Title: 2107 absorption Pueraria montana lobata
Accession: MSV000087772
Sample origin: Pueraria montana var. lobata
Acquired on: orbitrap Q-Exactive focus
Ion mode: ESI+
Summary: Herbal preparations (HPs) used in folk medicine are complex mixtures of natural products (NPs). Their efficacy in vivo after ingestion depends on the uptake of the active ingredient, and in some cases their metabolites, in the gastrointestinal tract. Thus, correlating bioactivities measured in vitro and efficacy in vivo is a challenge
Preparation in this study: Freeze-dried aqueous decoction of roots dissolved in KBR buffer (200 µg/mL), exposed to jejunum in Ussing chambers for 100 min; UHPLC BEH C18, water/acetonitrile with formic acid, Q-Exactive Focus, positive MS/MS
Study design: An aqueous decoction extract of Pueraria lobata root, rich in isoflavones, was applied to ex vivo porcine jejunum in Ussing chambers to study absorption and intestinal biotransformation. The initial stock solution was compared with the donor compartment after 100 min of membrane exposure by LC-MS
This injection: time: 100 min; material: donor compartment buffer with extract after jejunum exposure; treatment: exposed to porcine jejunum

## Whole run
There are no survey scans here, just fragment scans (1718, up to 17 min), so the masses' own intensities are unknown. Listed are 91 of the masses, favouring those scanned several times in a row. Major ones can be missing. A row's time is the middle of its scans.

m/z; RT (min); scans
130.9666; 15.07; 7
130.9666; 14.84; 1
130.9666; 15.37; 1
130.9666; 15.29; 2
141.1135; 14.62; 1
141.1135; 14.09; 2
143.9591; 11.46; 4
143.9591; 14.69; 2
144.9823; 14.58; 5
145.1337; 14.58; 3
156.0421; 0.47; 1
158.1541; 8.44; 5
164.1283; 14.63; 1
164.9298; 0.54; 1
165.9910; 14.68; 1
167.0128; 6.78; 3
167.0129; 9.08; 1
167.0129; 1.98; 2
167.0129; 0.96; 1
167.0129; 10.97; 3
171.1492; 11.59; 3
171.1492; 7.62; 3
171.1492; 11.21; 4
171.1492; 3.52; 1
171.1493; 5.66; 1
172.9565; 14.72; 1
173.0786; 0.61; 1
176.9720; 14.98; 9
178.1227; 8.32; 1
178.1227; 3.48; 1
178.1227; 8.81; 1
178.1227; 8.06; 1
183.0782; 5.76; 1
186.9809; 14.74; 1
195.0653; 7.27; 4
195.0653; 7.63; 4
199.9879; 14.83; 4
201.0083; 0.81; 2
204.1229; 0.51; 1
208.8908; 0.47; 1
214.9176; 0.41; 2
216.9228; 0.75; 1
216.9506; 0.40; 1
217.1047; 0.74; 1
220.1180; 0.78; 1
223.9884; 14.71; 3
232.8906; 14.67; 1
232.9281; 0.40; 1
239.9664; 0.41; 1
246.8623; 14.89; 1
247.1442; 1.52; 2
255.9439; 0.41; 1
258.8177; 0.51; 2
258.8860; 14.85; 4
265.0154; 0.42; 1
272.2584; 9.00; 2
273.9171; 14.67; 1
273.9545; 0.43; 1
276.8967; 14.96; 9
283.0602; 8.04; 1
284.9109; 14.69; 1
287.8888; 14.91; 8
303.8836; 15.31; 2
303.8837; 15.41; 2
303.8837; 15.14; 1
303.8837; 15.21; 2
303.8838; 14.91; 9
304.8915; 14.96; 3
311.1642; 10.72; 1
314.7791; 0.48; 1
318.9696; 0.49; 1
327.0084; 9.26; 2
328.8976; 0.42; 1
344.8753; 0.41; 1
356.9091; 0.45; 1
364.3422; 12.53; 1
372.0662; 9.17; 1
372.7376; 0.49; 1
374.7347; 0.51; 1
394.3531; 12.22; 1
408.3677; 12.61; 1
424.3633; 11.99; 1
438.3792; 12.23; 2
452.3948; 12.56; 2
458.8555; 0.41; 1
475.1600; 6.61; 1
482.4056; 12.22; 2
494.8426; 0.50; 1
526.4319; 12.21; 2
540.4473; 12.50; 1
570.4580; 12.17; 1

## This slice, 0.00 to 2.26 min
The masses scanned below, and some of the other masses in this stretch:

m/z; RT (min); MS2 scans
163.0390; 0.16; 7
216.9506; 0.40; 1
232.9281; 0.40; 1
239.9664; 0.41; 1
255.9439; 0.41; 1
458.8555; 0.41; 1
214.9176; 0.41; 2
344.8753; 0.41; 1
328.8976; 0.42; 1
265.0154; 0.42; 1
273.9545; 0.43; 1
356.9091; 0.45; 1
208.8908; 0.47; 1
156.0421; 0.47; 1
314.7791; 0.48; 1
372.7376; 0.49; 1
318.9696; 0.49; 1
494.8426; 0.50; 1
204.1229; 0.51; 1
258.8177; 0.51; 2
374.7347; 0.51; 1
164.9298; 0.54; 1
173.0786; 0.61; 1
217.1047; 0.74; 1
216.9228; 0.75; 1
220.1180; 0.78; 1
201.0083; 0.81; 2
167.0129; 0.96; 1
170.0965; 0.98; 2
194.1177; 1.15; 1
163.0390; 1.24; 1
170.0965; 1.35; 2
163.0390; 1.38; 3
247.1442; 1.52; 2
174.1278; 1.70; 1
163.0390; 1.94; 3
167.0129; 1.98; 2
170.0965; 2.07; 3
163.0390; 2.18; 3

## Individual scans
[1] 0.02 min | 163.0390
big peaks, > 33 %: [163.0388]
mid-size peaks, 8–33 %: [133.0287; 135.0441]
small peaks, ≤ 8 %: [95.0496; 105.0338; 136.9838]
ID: The ion is C9H7O3+. Confidence 1.00.
Peaks:
  m/z 105.0338 C7H5O+ (C2H2O2 lost)
  m/z 133.0287 C8H5O2+ (CH2O lost)
  m/z 135.0441 C8H7O2+ (CO lost)
  m/z 163.0388 C9H7O3+ (precursor)

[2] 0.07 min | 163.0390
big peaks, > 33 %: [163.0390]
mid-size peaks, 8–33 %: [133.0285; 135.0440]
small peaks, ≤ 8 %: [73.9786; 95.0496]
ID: Ion C9H7O3+, likely [M+H]+ of C9H6O3; structure open. Confidence 0.93.
Structure candidates, most likely first:
  4-Methylphthalic anhydride, Cc1ccc2c(c1)C(=O)OC2=O as [M+H]+ 0.50
  3-hydroxy-4-methoxy-3H-2-benzofuran-1-one, COc1cccc2c1C(O)OC2=O as [M+H-H2O]+ 0.06
  3-hydroxy-5-methoxy-3H-2-benzofuran-1-one, COc1ccc2c(c1)C(O)OC2=O as [M+H-H2O]+ 0.04
  not listed 0.40
Peaks:
  m/z 133.0285 C8H5O2+ (CH2O lost)
  m/z 135.0440 C8H7O2+ (CO lost)
  m/z 163.0390 C9H7O3+ (precursor)

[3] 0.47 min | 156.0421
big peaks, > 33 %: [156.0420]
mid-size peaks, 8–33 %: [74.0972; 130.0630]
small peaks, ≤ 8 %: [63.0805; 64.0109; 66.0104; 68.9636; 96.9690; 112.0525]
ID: Losses from the precursor: CO2 to 112.0525, C3H9N to 96.9690.

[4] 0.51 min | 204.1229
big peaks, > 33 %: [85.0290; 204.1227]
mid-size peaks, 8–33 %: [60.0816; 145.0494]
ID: The ion is C9H18NO4+. Confidence 1.00. Class: Carboxylic acids and derivatives.
Peaks:
  m/z 60.0816 C3H10N+
  m/z 85.0290 C4H5O2+
  m/z 145.0494 C6H9O4+ (C3H9N lost)
  m/z 204.1227 C9H18NO4+ (precursor)

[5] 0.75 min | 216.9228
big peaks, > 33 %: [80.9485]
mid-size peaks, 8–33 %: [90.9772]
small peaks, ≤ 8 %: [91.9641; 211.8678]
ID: Likely inorganic or metal-containing ion. Confidence 0.65.

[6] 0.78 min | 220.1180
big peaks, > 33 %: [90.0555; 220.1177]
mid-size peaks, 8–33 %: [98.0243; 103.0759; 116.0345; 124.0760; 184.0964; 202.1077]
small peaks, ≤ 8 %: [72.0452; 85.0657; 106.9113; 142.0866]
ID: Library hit: pantothenic acid; C9H17NO5; [M+H]+; CC(C)(CO)C(O)C(=O)NCCC(=O)O. (Organooxygen compounds).
Peaks:
  m/z 72.0452 C3H6NO+
  m/z 85.0657 C5H9O+
  m/z 90.0555 C3H8NO2+
  m/z 98.0243 C4H4NO2+
  m/z 103.0759 C5H11O2+ (*C(O)C(C)(C)CO)
  m/z 116.0345 C4H6NO3+ (*C(=O)NCCC(=O)O)
  m/z 124.0760 C7H10NO+
  m/z 142.0866 C7H12NO2+ (C2H6O3 lost)
  m/z 184.0964 C9H14NO3+ (2 H2O lost)
  m/z 202.1077 C9H16NO4+ (H2O lost)
  m/z 220.1177 C9H18NO5+ (precursor)

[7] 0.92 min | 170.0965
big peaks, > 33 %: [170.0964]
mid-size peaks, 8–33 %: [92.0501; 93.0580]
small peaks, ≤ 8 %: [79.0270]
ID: The ion is C12H12N+. Confidence 1.00.
Peaks:
  m/z 92.0501 C6H6N+ (C6H6 lost)
  m/z 93.0580 C6H7N+•
  m/z 170.0964 C12H12N+ (precursor)

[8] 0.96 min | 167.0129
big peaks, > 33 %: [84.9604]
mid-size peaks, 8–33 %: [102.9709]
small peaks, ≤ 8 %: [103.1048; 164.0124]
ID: Likely inorganic or metal-containing ion. Confidence 0.65.

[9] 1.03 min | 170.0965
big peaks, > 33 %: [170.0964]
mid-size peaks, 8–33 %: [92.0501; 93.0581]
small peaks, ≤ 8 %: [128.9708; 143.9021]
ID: The ion is C12H12N+. Confidence 1.00. Class: Benzene and substituted derivatives.
Peaks:
  m/z 92.0501 C6H6N+ (C6H6 lost)
  m/z 93.0581 C6H7N+•
  m/z 170.0964 C12H12N+ (precursor)

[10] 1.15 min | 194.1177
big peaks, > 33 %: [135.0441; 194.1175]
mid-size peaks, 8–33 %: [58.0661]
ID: Ion C11H16NO2+, likely [M+H]+ of C11H15NO2; structure open. Confidence 0.94.
Structure candidates for C11H15NO2 [M+H]+, most likely first:
  1,3-Benzodioxolylbutanamine, CCC(N)Cc1ccc2c(c1)OCO2 0.14
  3-[[ethyl(methyl)amino]methyl]benzoic acid, CCN(C)Cc1cccc(C(=O)O)c1 0.04
  not listed 0.82
Peaks:
  m/z 58.0661 C3H8N+
  m/z 135.0441 C8H7O2+ (C3H9N lost)
  m/z 194.1175 C11H16NO2+ (precursor)

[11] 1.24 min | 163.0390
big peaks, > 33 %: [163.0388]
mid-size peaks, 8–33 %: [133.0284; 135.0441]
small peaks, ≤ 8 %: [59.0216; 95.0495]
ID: Ion C9H7O3+, likely [M+H]+ of C9H6O3; structure open. Confidence 0.92.
Structure candidates, most likely first:
  4-Methylphthalic anhydride, Cc1ccc2c(c1)C(=O)OC2=O as [M+H]+ 0.42
  3-hydroxy-4-methoxy-3H-2-benzofuran-1-one, COc1cccc2c1C(O)OC2=O as [M+H-H2O]+ 0.04
  3-hydroxy-7-methoxy-3H-2-benzofuran-1-one, COc1cccc2c1C(=O)OC2O as [M+H-H2O]+ 0.03
  not listed 0.51
Peaks:
  m/z 133.0284 C8H5O2+ (CH2O lost)
  m/z 135.0441 C8H7O2+ (CO lost)
  m/z 163.0388 C9H7O3+ (precursor)

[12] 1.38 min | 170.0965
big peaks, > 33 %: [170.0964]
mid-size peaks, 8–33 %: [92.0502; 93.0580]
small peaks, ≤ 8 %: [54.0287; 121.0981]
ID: The ion is C12H12N+. Confidence 1.00. Class: Benzene and substituted derivatives.
Peaks:
  m/z 92.0502 C6H6N+ (C6H6 lost)
  m/z 93.0580 C6H7N+•
  m/z 170.0964 C12H12N+ (precursor)

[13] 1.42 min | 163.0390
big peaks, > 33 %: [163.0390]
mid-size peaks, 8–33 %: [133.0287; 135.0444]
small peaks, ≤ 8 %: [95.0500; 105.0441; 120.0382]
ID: Ion C9H7O3+, likely [M+H]+ of C9H6O3; structure open. Confidence 0.93.
Structure candidates, most likely first:
  4-Methylphthalic anhydride, Cc1ccc2c(c1)C(=O)OC2=O as [M+H]+ 0.49
  3-hydroxy-4-methoxy-3H-2-benzofuran-1-one, COc1cccc2c1C(O)OC2=O as [M+H-H2O]+ 0.06
  not listed 0.45
Peaks:
  m/z 133.0287 C8H5O2+ (CH2O lost)
  m/z 135.0444 C8H7O2+ (CO lost)
  m/z 163.0390 C9H7O3+ (precursor)

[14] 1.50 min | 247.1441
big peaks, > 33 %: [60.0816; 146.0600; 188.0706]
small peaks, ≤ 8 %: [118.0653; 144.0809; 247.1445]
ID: [M+H]+ of Hypaphorine (C14H18N2O2); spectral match. C[N+](C)(C)C(Cc1c[nH]c2ccccc12)C(=O)[O-]. (Organic acids and derivatives / Carboxylic acids and derivatives).
Peaks:
  m/z 60.0816 C3H10N+ protonated trimethylamine
  m/z 118.0653 C8H8N+ (*c1c[nH]c2ccccc12)
  m/z 144.0809 C10H10N+
  m/z 146.0600 C9H8NO+
  m/z 188.0706 C11H10NO2+ (C3H9N lost)
  m/z 247.1445 C14H19N2O2+ (precursor)

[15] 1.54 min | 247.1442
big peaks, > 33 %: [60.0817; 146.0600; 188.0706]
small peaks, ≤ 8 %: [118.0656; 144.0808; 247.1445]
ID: Neutral formula C14H18N2O2 ([M+H]+); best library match Hypaphorine, SMILES c1[nH]c2ccccc2c1CC(C(=O)[O-])[N+](C)(C)C. Belongs to Carboxylic acids and derivatives.
Peaks:
  m/z 60.0817 C3H10N+ protonated trimethylamine
  m/z 118.0656 C8H8N+ (*c1c[nH]c2ccccc12)
  m/z 144.0808 C10H10N+
  m/z 146.0600 C9H8NO+
  m/z 188.0706 C11H10NO2+ (C3H9N lost)
  m/z 247.1445 C14H19N2O2+ (precursor)

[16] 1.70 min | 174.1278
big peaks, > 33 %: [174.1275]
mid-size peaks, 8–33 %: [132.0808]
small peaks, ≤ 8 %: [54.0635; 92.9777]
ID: Ion C12H16N+, likely [M+H]+ of C12H15N; structure open. Confidence 0.98.
Peaks:
  m/z 132.0808 C9H10N+ (C3H6 lost)
  m/z 174.1275 C12H16N+ (precursor)

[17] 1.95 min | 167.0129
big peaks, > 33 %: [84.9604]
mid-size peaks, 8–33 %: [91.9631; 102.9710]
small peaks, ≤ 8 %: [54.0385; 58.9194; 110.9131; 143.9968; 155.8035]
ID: Likely inorganic or metal-containing ion. Confidence 0.80.

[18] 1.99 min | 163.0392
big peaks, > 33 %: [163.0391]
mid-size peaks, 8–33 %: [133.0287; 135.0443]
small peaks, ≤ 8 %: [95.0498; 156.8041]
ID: Ion C9H7O3+, likely [M+H]+ of C9H6O3; structure open. Confidence 0.93.
Structure candidates, most likely first:
  4-Methylphthalic anhydride, Cc1ccc2c(c1)C(=O)OC2=O as [M+H]+ 0.49
  3-hydroxy-4-methoxy-3H-2-benzofuran-1-one, COc1cccc2c1C(O)OC2=O as [M+H-H2O]+ 0.03
  not listed 0.48
Peaks:
  m/z 133.0287 C8H5O2+ (CH2O lost)
  m/z 135.0443 C8H7O2+ (CO lost)
  m/z 163.0391 C9H7O3+ (precursor)

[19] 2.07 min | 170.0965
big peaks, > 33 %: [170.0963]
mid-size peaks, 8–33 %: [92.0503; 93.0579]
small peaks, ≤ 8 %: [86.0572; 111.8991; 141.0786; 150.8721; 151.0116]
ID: The ion is C12H12N+. Confidence 1.00. Class: Benzene and substituted derivatives.
Peaks:
  m/z 92.0503 C6H6N+ (C6H6 lost)
  m/z 93.0579 C6H7N+•
  m/z 170.0963 C12H12N+ (precursor)

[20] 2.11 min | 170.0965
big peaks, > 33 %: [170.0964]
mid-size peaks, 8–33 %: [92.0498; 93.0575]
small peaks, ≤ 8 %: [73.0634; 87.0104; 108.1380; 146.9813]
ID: The ion is C12H12N+. Confidence 1.00. Class: Benzene and substituted derivatives.
Peaks:
  m/z 92.0498 C6H6N+ (C6H6 lost)
  m/z 93.0575 C6H7N+•
  m/z 170.0964 C12H12N+ (precursor)

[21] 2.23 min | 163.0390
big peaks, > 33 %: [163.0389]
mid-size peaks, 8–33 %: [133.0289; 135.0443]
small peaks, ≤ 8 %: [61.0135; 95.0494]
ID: Ion C9H7O3+, likely [M+H]+ of C9H6O3; structure open. Confidence 0.92.
Structure candidates, most likely first:
  4-Methylphthalic anhydride, Cc1ccc2c(c1)C(=O)OC2=O as [M+H]+ 0.42
  3-hydroxy-4-methoxy-3H-2-benzofuran-1-one, COc1cccc2c1C(O)OC2=O as [M+H-H2O]+ 0.06
  3-hydroxy-7-methoxy-3H-2-benzofuran-1-one, COc1cccc2c1C(=O)OC2O as [M+H-H2O]+ 0.03
  not listed 0.49
Peaks:
  m/z 133.0289 C8H5O2+ (CH2O lost)
  m/z 135.0443 C8H7O2+ (CO lost)
  m/z 163.0389 C9H7O3+ (precursor)

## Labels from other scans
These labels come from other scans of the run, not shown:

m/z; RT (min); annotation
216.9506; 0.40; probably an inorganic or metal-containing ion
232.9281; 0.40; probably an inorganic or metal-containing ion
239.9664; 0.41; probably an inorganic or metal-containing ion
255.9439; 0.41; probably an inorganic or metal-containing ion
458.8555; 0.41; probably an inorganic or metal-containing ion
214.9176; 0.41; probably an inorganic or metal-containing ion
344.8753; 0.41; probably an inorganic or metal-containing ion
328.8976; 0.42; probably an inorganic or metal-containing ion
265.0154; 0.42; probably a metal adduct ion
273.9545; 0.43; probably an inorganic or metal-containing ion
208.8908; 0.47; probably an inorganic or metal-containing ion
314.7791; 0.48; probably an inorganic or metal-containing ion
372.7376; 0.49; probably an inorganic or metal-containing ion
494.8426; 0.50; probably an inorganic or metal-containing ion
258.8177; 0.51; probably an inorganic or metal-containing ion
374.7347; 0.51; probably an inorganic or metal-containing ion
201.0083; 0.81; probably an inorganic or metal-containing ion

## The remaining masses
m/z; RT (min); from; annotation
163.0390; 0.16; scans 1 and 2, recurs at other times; probably C9H6O3 [M+H]+ (perhaps background, or a peak's tail)
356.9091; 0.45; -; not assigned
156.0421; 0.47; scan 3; not assigned
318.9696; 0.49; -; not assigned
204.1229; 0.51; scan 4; C9H18NO4+
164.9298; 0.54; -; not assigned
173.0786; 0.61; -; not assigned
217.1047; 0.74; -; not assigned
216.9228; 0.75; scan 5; probably an inorganic or metal-containing ion
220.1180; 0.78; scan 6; putatively pantothenic acid, C9H17NO5 [M+H]+
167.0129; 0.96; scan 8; probably an inorganic or metal-containing ion
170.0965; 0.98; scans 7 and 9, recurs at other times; C12H12N+ (perhaps background, or a peak's tail)
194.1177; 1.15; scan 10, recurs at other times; probably C11H15NO2 [M+H]+ (perhaps background, or a peak's tail)
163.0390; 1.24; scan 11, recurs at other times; probably C9H6O3 [M+H]+ (perhaps background, or a peak's tail)
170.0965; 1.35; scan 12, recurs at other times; C12H12N+ (perhaps background, or a peak's tail)
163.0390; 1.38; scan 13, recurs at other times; probably C9H6O3 [M+H]+ (perhaps background, or a peak's tail)
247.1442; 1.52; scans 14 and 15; putatively Hypaphorine, C14H18N2O2 [M+H]+
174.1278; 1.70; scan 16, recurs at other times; probably C12H15N [M+H]+ (perhaps background, or a peak's tail)
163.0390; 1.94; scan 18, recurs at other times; probably C9H6O3 [M+H]+ (perhaps background, or a peak's tail)
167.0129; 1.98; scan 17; probably an inorganic or metal-containing ion
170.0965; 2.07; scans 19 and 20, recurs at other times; C12H12N+ (perhaps background, or a peak's tail)
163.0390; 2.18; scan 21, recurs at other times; probably C9H6O3 [M+H]+ (perhaps background, or a peak's tail)